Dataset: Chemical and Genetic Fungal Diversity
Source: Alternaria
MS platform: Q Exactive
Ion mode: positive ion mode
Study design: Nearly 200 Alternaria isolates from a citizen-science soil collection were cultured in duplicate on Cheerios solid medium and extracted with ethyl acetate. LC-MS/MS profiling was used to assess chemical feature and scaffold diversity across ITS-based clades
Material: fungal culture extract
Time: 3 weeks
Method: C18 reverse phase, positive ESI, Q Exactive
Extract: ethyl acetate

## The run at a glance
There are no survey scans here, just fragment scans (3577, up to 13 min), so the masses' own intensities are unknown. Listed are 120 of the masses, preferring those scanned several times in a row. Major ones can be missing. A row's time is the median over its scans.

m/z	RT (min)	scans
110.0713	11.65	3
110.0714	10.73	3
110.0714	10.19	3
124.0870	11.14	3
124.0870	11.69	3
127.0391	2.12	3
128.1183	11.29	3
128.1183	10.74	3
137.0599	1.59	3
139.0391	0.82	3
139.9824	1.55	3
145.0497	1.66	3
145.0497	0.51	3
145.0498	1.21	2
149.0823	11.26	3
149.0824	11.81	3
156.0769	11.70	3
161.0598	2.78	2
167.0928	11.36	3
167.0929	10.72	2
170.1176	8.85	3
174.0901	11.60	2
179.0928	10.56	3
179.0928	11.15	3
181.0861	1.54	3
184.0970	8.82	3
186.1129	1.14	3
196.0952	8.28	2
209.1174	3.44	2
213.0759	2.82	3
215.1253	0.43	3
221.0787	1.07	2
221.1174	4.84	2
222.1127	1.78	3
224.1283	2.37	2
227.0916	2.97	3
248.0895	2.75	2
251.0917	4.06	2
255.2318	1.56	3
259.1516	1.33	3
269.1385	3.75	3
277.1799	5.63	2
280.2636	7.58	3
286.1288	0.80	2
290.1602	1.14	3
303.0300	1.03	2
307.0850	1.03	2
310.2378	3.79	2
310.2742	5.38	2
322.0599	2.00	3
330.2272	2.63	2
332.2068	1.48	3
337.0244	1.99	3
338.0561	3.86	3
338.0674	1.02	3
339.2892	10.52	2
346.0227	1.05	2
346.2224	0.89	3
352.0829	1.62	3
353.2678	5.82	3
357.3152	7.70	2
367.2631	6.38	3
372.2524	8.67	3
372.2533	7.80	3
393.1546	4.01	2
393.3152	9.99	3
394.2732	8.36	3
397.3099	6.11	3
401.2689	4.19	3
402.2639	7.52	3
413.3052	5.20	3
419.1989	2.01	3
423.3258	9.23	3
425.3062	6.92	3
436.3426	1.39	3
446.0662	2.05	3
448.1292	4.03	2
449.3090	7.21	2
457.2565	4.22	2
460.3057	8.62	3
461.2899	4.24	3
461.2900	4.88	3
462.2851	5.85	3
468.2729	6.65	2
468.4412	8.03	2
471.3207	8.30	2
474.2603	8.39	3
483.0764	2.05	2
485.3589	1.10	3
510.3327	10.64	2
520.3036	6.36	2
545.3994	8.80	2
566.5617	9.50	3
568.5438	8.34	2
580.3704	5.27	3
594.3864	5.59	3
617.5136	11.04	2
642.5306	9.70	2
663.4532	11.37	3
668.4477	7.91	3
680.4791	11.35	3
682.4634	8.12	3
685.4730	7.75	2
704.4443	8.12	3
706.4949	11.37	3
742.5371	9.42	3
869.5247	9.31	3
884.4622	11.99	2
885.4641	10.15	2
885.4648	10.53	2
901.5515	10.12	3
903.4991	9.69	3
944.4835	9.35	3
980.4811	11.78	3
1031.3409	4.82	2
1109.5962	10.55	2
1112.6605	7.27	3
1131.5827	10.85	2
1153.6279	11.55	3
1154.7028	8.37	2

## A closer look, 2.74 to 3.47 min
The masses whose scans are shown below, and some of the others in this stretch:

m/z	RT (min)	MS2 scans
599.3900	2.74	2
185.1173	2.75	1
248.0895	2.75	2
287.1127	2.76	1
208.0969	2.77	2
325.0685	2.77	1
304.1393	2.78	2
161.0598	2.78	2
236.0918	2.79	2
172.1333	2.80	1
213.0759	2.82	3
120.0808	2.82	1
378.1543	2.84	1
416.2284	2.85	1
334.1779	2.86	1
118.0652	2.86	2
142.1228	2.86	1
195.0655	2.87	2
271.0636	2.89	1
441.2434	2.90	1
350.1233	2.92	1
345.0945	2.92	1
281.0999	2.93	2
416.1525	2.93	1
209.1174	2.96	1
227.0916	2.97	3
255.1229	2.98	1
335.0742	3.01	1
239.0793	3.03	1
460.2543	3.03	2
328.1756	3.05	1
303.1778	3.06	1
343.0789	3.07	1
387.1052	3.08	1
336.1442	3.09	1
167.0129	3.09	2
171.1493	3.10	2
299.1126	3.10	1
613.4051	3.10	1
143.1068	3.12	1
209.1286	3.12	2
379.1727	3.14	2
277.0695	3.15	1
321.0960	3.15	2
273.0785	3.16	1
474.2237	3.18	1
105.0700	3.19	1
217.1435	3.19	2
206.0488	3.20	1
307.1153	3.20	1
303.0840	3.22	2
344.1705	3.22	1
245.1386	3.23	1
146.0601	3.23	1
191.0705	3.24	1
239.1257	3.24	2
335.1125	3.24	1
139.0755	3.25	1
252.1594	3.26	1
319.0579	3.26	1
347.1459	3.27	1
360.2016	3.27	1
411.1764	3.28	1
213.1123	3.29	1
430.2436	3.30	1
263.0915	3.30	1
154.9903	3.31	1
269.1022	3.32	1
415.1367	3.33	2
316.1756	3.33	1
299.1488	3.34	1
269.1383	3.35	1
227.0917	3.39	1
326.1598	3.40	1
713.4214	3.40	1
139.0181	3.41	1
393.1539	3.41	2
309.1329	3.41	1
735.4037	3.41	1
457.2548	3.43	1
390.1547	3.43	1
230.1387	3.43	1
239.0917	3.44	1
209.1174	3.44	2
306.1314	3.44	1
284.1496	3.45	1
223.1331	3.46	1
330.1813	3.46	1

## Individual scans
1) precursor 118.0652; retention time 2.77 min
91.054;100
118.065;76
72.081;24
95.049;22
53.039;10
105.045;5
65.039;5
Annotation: Composition C8H8N+; not identified further. Estimated probability 1.00.
Peaks: 53.039 C4H5+ (C4H3N lost); 65.039 C5H5+ (C3H3N lost); 91.054 C7H7+ (HCN lost); 118.065 precursor

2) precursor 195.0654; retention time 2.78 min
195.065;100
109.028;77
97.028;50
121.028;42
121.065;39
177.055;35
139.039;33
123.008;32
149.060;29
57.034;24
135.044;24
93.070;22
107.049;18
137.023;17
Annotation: Composition C10H11O4+; not identified further. Estimated probability 1.00.
Peaks: 57.034 C3H5O+; 93.070 C7H9+; 97.028 C5H5O2+ (C5H6O2 lost); 107.049 C7H7O+ (C3H4O3 lost); 109.028 C6H5O2+ (C4H6O2 lost); 121.028 C7H5O2+ (C3H6O2 lost); 121.065 C8H9O+ (C2H2O3 lost); 135.044 C8H7O2+ (C2H4O2 lost); 137.023 C7H5O3+ (C3H6O lost); 139.039 C7H7O3+ (C3H4O lost); 149.060 C9H9O2+ (CH2O2 lost); 177.055 C10H9O3+ (H2O lost); 195.065 precursor

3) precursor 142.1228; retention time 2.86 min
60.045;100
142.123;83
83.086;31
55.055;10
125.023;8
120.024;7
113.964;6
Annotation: C8H16NO+; most likely C8H15NO as [M+H]+. No structure assigned. Estimated probability 0.93.
Candidates for C8H15NO [M+H]+, with the chance of each: 0.47 N-Cyclohexylacetamide, CC(=O)NC1CCCCC1; 0.53 none of these
Peaks: 55.055 C4H7+ (C4H9NO lost); 60.045 C2H6NO+ (C6H10 lost); 83.086 C6H11+ (C2H5NO lost); 142.123 precursor

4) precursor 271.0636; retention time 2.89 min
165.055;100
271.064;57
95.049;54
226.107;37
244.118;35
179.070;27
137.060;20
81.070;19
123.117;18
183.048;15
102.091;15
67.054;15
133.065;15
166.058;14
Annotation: Composition C12H15O5S+; not identified further. Estimated probability 0.96.
Peaks: 67.054 C5H7+; 81.070 C6H9+; 95.049 C6H7O+; 123.117 C9H15+; 133.065 C9H9O+; 137.060 C8H9O2+; 165.055 C9H9O3+; 179.070 C10H11O3+ (C2H4O2S lost); 183.048 C9H11O2S+ (C3H4O3 lost); 271.064 precursor

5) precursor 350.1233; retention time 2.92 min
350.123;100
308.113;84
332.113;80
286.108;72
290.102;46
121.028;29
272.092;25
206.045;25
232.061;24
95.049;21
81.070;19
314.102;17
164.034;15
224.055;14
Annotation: C17H20NO7+; most likely C17H19NO7 as [M+H]+. No structure assigned. Estimated probability 0.94.
Peaks: 81.070 C6H9+; 95.049 C6H7O+; 121.028 C7H5O2+; 164.034 C8H6NO3+; 206.045 C10H8NO4+; 224.055 C10H10NO5+; 232.061 C12H10NO4+; 272.092 C15H14NO4+ (C2H6O3 lost); 286.108 C16H16NO4+ (CH2O2 + H2O lost); 290.102 C15H16NO5+ (C2H4O2 lost); 308.113 C15H18NO6+ (C2H2O lost); 314.102 C17H16NO5+ (2 H2O lost); 332.113 C17H18NO6+ (H2O lost); 350.123 precursor

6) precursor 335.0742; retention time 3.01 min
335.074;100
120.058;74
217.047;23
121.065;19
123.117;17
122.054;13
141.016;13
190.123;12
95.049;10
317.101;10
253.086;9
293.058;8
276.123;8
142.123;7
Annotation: C14H16NaO8+; most likely C14H16O8 as [M+Na]+. No structure assigned. Estimated probability 0.96.
Peaks: 95.049 C6H7O+; 120.058 C8H8O+•; 121.065 C8H9O+; 141.016 C4H6NaO4+; 217.047 C10H10NaO4+; 335.074 precursor

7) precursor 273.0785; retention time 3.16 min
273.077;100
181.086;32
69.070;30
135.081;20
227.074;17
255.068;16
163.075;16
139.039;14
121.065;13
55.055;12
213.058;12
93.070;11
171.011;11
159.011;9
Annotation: Losses from the precursor: H2O to 255.068, CH2O2 to 227.074, C2H4O2 to 213.058. By mass alone: 139.039 C7H7O3+, 135.081 C9H11O+, 121.065 C8H9O+, 93.070 C7H9+, 69.070 C5H9+, 55.055 C4H7+. Tentative formulas, best first: C12H17O5S+, score 0.49.

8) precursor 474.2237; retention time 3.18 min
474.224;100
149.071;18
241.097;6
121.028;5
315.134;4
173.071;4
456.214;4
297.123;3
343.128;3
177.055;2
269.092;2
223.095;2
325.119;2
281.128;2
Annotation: Tentative composition C24H32N3O7+. Estimated probability 0.74.
Peaks: 121.028 C7H5O2+; 149.071 C8H9N2O+; 173.071 C10H9N2O+; 177.055 C10H9O3+; 223.095 C10H13N3O3+•; 241.097 C14H13N2O2+; 269.092 C15H13N2O3+; 281.128 C17H17N2O2+; 297.123 C17H17N2O3+; 315.134 C17H19N2O4+; 325.119 C18H17N2O4+; 343.128 C18H19N2O5+; 456.214 C24H30N3O6+ (H2O lost); 474.224 precursor

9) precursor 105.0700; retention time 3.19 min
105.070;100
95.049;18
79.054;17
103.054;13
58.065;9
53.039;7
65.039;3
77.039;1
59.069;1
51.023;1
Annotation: Composition C8H9+; not identified further.

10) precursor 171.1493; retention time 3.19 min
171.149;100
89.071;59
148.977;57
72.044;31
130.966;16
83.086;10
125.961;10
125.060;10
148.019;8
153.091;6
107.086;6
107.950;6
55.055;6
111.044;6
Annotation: [M+H]+ of C9H18N2O; best candidate, uncertain: 3-Cyclohexyl-1,1-dimethylurea, CN(C)C(=O)NC1CCCCC1.

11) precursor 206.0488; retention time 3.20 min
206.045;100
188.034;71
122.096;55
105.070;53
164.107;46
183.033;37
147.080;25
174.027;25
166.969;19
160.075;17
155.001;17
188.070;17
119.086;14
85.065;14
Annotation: By mass alone: 85.065 C5H9O+.

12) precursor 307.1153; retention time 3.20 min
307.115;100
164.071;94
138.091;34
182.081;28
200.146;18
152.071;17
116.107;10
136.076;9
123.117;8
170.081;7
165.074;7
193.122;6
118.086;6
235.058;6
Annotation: Composition C14H20NaO6+; not identified further. A better scan would help confirm this. Some main peaks are unassigned, so the spectrum may be mixed.

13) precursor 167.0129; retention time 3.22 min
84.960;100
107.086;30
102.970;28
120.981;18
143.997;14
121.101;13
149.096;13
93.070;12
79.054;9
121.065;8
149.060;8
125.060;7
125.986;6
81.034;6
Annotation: Reads as inorganic or metal-containing ion. A better scan would help confirm this. Estimated probability 0.78.

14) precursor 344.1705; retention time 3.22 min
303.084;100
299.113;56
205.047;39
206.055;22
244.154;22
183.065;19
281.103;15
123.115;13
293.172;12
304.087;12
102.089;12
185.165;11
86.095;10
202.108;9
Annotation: Tentative composition C16H26NO7+. This ion alone may not settle the call. Some main peaks are unassigned, so the spectrum may be mixed.

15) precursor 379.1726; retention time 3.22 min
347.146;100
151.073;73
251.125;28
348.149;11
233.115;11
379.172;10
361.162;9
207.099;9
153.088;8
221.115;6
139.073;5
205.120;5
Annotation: Tentative composition C18H28NaO7+. This ion alone may not settle the call. Estimated probability 0.70.
Peaks: 139.073 C6H12NaO2+; 151.073 C7H12NaO2+; 153.088 C7H14NaO2+; 205.120 C11H18NaO2+; 207.099 C10H16NaO3+; 221.115 C11H18NaO3+; 233.115 C12H18NaO3+; 251.125 C12H20NaO4+; 347.146 C17H24NaO6+ (CH4O lost); 361.162 C18H26NaO6+ (H2O lost); 379.172 precursor

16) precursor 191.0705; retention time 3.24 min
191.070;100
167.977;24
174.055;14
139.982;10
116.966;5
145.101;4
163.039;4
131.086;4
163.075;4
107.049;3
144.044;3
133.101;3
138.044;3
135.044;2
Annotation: Tentative composition C11H11O3+. A better scan would help confirm this.

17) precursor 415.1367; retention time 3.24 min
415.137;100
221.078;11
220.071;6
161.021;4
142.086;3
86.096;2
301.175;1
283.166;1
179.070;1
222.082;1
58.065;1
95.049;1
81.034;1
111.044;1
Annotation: By mass alone: 142.086 C7H12NO2+, 111.044 C6H7O2+, 95.049 C6H7O+, 86.096 C5H12N+, 81.034 C5H5O+, 58.065 C3H8N+.

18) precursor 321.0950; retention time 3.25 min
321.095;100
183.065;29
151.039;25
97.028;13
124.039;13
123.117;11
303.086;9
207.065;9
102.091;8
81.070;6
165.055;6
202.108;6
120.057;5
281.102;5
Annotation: By mass alone: 124.039 C6H6NO2+, 123.117 C9H15+, 102.091 C5H12NO+, 97.028 C5H5O2+, 81.070 C6H9+.

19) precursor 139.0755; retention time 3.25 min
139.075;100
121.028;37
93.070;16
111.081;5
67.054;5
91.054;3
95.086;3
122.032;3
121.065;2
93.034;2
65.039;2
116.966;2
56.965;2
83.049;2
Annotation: Composition C8H11O2+; not identified further. Possibly formed in the source.

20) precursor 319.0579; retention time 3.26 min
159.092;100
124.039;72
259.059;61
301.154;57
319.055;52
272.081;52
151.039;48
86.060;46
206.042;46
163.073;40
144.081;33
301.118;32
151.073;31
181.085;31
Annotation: By mass alone: 159.092 C10H11N2+, 144.081 C10H10N+, 124.039 C6H6NO2+, 86.060 C4H8NO+.

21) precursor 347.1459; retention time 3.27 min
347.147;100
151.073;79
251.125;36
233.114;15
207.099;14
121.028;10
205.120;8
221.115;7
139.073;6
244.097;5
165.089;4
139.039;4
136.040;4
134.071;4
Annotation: Tentative composition C17H24NaO6+. A better scan would help confirm this. Estimated probability 0.84.
Peaks: 121.028 C7H5O2+; 139.039 C7H7O3+; 139.073 C6H12NaO2+; 151.073 C7H12NaO2+; 165.089 C8H14NaO2+; 205.120 C11H18NaO2+; 207.099 C10H16NaO3+; 221.115 C11H18NaO3+; 233.114 C12H18NaO3+; 251.125 C12H20NaO4+ (C5H4O2 lost); 347.147 precursor

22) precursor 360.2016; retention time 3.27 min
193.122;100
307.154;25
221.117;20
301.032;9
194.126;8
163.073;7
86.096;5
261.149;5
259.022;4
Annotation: C17H30NO7+; most likely C17H26O7 as [M+NH4]+. No structure assigned. Estimated probability 0.74.
Peaks: 193.122 C12H17O2+; 261.149 C16H21O3+; 307.154 C17H23O5+ (2 H2O + NH3 lost)

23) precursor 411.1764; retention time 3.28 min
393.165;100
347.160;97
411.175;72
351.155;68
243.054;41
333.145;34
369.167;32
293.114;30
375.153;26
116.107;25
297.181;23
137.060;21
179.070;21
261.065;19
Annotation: Losses from the precursor: C2H2O to 369.167, C2H4O2 to 351.155, CH2O2 + H2O to 347.160. Tentative formulas, best first: C19H27N2O8+, score 0.80. If right, neutral C19H26N2O8, [M+H]+. If C19H27N2O8+: fragments: 393.165 C19H25N2O7+, 369.167 C17H25N2O7+, 351.155 C17H23N2O6+, 347.160 C18H23N2O5+, 333.145 C17H21N2O5+, 297.181 C15H25N2O4+, 293.114 C14H17N2O5+, 179.070 C10H11O3+, 137.060 C8H9O2+, 116.107 C6H14NO+.

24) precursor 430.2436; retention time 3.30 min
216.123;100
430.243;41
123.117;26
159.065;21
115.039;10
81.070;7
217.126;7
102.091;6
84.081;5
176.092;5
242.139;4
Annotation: [M+H]+ of C21H35NO8, probably COC(=O)CCC(=O)OCCN1C(C)(C)CC(OC(=O)CCC(=O)OC)CC1(C)C. Estimated probability 0.78. Likely class: Carboxylic acids and derivatives.
Candidates for C21H35NO8 [M+H]+, with the chance of each: 0.78 COC(=O)CCC(=O)OCCN1C(C)(C)CC(OC(=O)CCC(=O)OC)CC1(C)C; 0.22 none of these
Peaks: 81.070 C6H9+; 84.081 C5H10N+ tetrahydropyridinium (piperidine type); 102.091 C5H12NO+; 115.039 C5H7O3+ (*C(=O)CCC(=O)OC); 123.117 C9H15+; 159.065 C7H11O4+ (*CCOC(=O)CCC(=O)OC); 176.092 C7H14NO4+; 216.123 C10H18NO4+; 242.139 C12H20NO4+; 430.243 precursor

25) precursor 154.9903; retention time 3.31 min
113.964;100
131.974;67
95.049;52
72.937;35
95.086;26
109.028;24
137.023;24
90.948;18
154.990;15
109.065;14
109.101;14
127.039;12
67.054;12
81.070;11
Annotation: Likely iron adduct ion: FeC4H7N2O+. A better scan would help confirm this. Estimated probability 0.91.

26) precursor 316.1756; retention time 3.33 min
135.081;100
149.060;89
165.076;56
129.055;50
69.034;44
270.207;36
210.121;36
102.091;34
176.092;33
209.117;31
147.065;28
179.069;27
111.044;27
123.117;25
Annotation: Tentative composition C15H26NO6+. A better scan would help confirm this. Estimated probability 0.84.
Peaks: 69.034 C4H5O+; 111.044 C6H7O2+; 123.117 C9H15+; 129.055 C6H9O3+; 135.081 C9H11O+; 147.065 C6H11O4+; 149.060 C9H9O2+; 165.076 C6H13O5+; 176.092 C7H14NO4+; 209.117 C12H17O3+

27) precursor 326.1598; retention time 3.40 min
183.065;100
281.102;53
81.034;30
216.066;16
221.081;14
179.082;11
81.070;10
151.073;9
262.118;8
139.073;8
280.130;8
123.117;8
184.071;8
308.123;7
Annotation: Tentative composition C16H24NO6+. Estimated probability 0.69.
Peaks: 81.034 C5H5O+; 81.070 C6H9+; 123.117 C9H15+; 183.065 C9H11O4+; 221.081 C12H13O4+; 281.102 C14H17O6+ (C2H7N lost)

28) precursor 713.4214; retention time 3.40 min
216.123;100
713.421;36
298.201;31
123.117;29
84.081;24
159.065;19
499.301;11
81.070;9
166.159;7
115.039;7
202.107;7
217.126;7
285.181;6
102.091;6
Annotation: Tentative composition C36H61N2O12+. Estimated probability 0.67.
Peaks: 81.070 C6H9+; 84.081 C5H10N+; 102.091 C5H12NO+; 115.039 C5H7O3+; 123.117 C9H15+; 159.065 C7H11O4+; 166.159 C11H20N+; 202.107 C9H16NO4+; 216.123 C10H18NO4+; 285.181 C14H25N2O4+; 298.201 C16H28NO4+; 499.301 C25H43N2O8+; 713.421 precursor

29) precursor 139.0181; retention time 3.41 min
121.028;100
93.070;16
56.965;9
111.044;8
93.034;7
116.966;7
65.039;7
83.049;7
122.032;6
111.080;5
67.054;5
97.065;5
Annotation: By mass alone: 65.039 C5H5+.

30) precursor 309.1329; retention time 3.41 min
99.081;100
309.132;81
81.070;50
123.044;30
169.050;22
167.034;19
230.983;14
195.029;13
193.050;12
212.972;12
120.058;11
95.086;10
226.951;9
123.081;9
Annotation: Likely 11-Hydroxycurvularin, CC1CCCC(O)CC(=O)c2c(O)cc(O)cc2CC(=O)O1 or a close isomer (C16H20O6, [M+H]+). Estimated probability 0.77.
Candidates for C16H20O6 [M+H]+, with the chance of each: 0.33 11-Hydroxycurvularin, CC1CCCC(O)CC(=O)c2c(O)cc(O)cc2CC(=O)O1; 0.09 Curvulone C, CC1CCCC(CC(=O)c2c(O)cc(O)cc2CC(=O)O)O1; 0.04 Sumalactone D, CC(O)C1CCCCC(=O)c2c(O)cc(O)cc2CC(=O)O1; 0.54 none of these
Peaks: 81.070 C6H9+; 95.086 C7H11+; 99.081 C6H11O+; 120.058 C8H8O+•; 123.044 C7H7O2+; 123.081 C8H11O+; 167.034 C8H7O4+; 169.050 C8H9O4+; 193.050 C10H9O4+; 195.029 C9H7O5+; 309.132 precursor

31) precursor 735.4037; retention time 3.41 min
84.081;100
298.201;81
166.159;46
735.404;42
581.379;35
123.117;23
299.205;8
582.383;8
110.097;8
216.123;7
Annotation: By mass alone: 166.159 C11H20N+, 123.117 C9H15+, 110.097 C7H12N+, 84.081 C5H10N+.

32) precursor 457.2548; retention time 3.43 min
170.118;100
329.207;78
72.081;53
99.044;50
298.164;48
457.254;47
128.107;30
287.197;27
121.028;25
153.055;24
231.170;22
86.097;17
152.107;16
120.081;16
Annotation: Tentative formulas, best first: C22H37N2O8+, score 0.68. If C22H37N2O8+: assigned product ions: 329.207 C16H29N2O5+, 298.164 C15H24NO5+, 287.197 C14H27N2O4+, 231.170 C11H23N2O3+, 170.118 C9H16NO2+, 153.055 C8H9O3+, 152.107 C9H14NO+, 128.107 C7H14NO+, 121.028 C7H5O2+, 120.081 C8H10N+, 99.044 C5H7O2+, 86.097 C5H12N+, 72.081 C4H10N+.

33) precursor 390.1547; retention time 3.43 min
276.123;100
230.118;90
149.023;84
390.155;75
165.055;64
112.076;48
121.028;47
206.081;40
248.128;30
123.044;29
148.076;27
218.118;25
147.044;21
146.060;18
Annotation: Tentative composition C20H24NO7+. Estimated probability 0.84.
Peaks: 112.076 C6H10NO+; 121.028 C7H5O2+; 123.044 C7H7O2+; 146.060 C9H8NO+; 147.044 C9H7O2+; 148.076 C9H10NO+; 149.023 C8H5O3+; 165.055 C9H9O3+; 206.081 C11H12NO3+; 218.118 C13H16NO2+; 230.118 C14H16NO2+; 248.128 C14H18NO3+; 276.123 C15H18NO4+; 390.155 precursor

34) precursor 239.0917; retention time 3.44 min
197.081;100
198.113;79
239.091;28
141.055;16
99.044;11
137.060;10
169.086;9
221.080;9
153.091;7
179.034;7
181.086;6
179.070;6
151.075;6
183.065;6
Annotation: C12H15O5+; most likely C12H14O5 as [M+H]+. No structure assigned. A better scan would help confirm this. Estimated probability 0.72.
Peaks: 99.044 C5H7O2+; 137.060 C8H9O2+; 141.055 C7H9O3+ (C5H6O2 lost); 151.075 C9H11O2+ (C3H4O3 lost); 153.091 C9H13O2+ (C3H2O3 lost); 169.086 C9H13O3+ (C3H2O2 lost); 179.034 C9H7O4+ (C3H8O lost); 179.070 C10H11O3+ (C2H4O2 lost); 181.086 C10H13O3+ (C2H2O2 lost); 183.065 C9H11O4+ (C3H4O lost); 197.081 C10H13O4+ (C2H2O lost); 221.080 C12H13O4+ (H2O lost); 239.091 precursor

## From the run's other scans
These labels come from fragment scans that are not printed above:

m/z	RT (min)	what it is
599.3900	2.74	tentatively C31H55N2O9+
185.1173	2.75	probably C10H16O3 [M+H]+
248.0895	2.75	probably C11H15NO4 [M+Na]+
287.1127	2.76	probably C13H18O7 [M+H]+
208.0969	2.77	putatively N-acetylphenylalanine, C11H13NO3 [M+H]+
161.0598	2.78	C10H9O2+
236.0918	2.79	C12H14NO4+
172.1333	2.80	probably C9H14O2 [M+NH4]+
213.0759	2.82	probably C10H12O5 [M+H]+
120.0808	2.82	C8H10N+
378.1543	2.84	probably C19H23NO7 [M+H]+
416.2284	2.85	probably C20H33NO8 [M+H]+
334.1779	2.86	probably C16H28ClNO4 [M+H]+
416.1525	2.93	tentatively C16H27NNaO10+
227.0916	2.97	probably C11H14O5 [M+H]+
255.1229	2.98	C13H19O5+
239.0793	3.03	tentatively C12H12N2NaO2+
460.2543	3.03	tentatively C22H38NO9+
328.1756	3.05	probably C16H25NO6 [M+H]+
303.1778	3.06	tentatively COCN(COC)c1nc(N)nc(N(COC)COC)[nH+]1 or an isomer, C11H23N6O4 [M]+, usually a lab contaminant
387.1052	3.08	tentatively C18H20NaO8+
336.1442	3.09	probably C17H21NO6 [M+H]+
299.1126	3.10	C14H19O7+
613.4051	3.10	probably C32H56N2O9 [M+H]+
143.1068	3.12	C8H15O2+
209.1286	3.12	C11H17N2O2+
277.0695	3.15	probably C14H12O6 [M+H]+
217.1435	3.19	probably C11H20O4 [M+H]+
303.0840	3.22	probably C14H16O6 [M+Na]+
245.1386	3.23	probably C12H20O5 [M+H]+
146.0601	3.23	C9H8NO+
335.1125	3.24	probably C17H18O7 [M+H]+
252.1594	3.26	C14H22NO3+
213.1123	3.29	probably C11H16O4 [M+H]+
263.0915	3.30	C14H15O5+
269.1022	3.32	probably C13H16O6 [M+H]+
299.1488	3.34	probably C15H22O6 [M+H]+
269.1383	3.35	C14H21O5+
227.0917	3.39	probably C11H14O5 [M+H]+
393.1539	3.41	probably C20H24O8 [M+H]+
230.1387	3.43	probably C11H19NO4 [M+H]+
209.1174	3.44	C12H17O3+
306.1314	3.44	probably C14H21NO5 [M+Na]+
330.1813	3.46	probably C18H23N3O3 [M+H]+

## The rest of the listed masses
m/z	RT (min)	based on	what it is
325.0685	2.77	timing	probably [M+K]+ of the molecule that gives 287.1127 (C13H18O7)
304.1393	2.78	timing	probably [M+NH4]+ of the molecule that gives 287.1127 (C13H18O7)
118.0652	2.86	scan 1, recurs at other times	C8H8N+ (perhaps background, or a peak's tail)
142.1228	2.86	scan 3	probably C8H15NO [M+H]+
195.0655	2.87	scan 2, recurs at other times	C10H11O4+ (perhaps background, or a peak's tail)
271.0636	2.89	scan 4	C12H15O5S+
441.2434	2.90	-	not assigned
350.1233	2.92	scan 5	probably C17H19NO7 [M+H]+
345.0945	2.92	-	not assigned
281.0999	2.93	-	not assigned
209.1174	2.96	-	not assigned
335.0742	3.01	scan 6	probably C14H16O8 [M+Na]+
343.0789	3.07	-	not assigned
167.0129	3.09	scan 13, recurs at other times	probably an inorganic or metal-containing ion (perhaps background, or a peak's tail)
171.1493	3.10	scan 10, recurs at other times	tentatively 3-Cyclohexyl-1,1-dimethylurea, C9H18N2O [M+H]+ (perhaps background, or a peak's tail)
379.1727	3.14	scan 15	tentatively C18H28NaO7+
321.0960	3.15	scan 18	not assigned
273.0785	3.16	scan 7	not assigned
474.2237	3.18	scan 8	tentatively C24H32N3O7+
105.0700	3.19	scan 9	probably C8H9+
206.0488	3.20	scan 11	not assigned
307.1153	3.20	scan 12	probably C14H20NaO6+ (the spectrum may be mixed)
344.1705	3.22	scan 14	tentatively C16H26NO7+ (the spectrum may be mixed)
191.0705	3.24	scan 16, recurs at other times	tentatively C11H11O3+ (perhaps background, or a peak's tail)
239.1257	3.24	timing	probably [M+Na]+ of the molecule that gives 217.1435 (C11H20O4)
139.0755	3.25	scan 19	probably C8H11O2+
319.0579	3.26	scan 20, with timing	probably [M+K]+ of the molecule that gives 303.0840 (C14H16O6)
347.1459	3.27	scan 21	tentatively C17H24NaO6+
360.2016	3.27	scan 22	probably C17H26O7 [M+NH4]+
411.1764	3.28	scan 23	not assigned
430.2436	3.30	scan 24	likely COC(=O)CCC(=O)OCCN1C(C)(C)CC(OC(=O)CCC(=O)OC)CC1(C)C, C21H35NO8 [M+H]+, usually a lab contaminant
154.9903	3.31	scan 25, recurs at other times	probably an iron adduct ion (perhaps background, or a peak's tail)
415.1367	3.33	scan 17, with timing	probably [M+Na]+ of the molecule that gives 393.1539 (C20H24O8)
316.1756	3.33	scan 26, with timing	probably [M+NH4]+ of the molecule that gives 299.1488 (C15H22O6)
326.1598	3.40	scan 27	tentatively C16H24NO6+
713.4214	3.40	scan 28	tentatively C36H61N2O12+
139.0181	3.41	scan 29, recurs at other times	not assigned (perhaps background, or a peak's tail)
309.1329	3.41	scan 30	likely 11-Hydroxycurvularin or an isomer, C16H20O6 [M+H]+
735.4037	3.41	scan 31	not assigned
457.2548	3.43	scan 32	not assigned
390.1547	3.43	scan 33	tentatively C20H24NO7+
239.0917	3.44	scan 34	probably C12H14O5 [M+H]+
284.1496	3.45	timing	probably [M+H]+ of the molecule that gives 306.1314 (C14H21NO5)
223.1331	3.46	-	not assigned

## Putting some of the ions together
- At 2.76 min, 3 masses probably come from one molecule, C13H18O7: 287.1127 [M+H]+, 304.1393 [M+NH4]+ and 325.0685 [M+K]+.
- At 3.19 min, 2 masses probably come from one molecule, C11H20O4: 217.1435 [M+H]+ and 239.1257 [M+Na]+.
- At 3.22 min, 2 masses probably come from one molecule, C14H16O6: 303.0840 [M+Na]+ and 319.0579 [M+K]+.
- At 3.34 min, 2 masses probably come from one molecule, C15H22O6: 299.1488 [M+H]+ and 316.1756 [M+NH4]+.
- At 3.41 min, 2 masses probably come from one molecule, C20H24O8: 393.1539 [M+H]+ and 415.1367 [M+Na]+.
- At 3.44 min, 2 masses probably come from one molecule, C14H21NO5: 306.1314 [M+Na]+ and 284.1496 [M+H]+.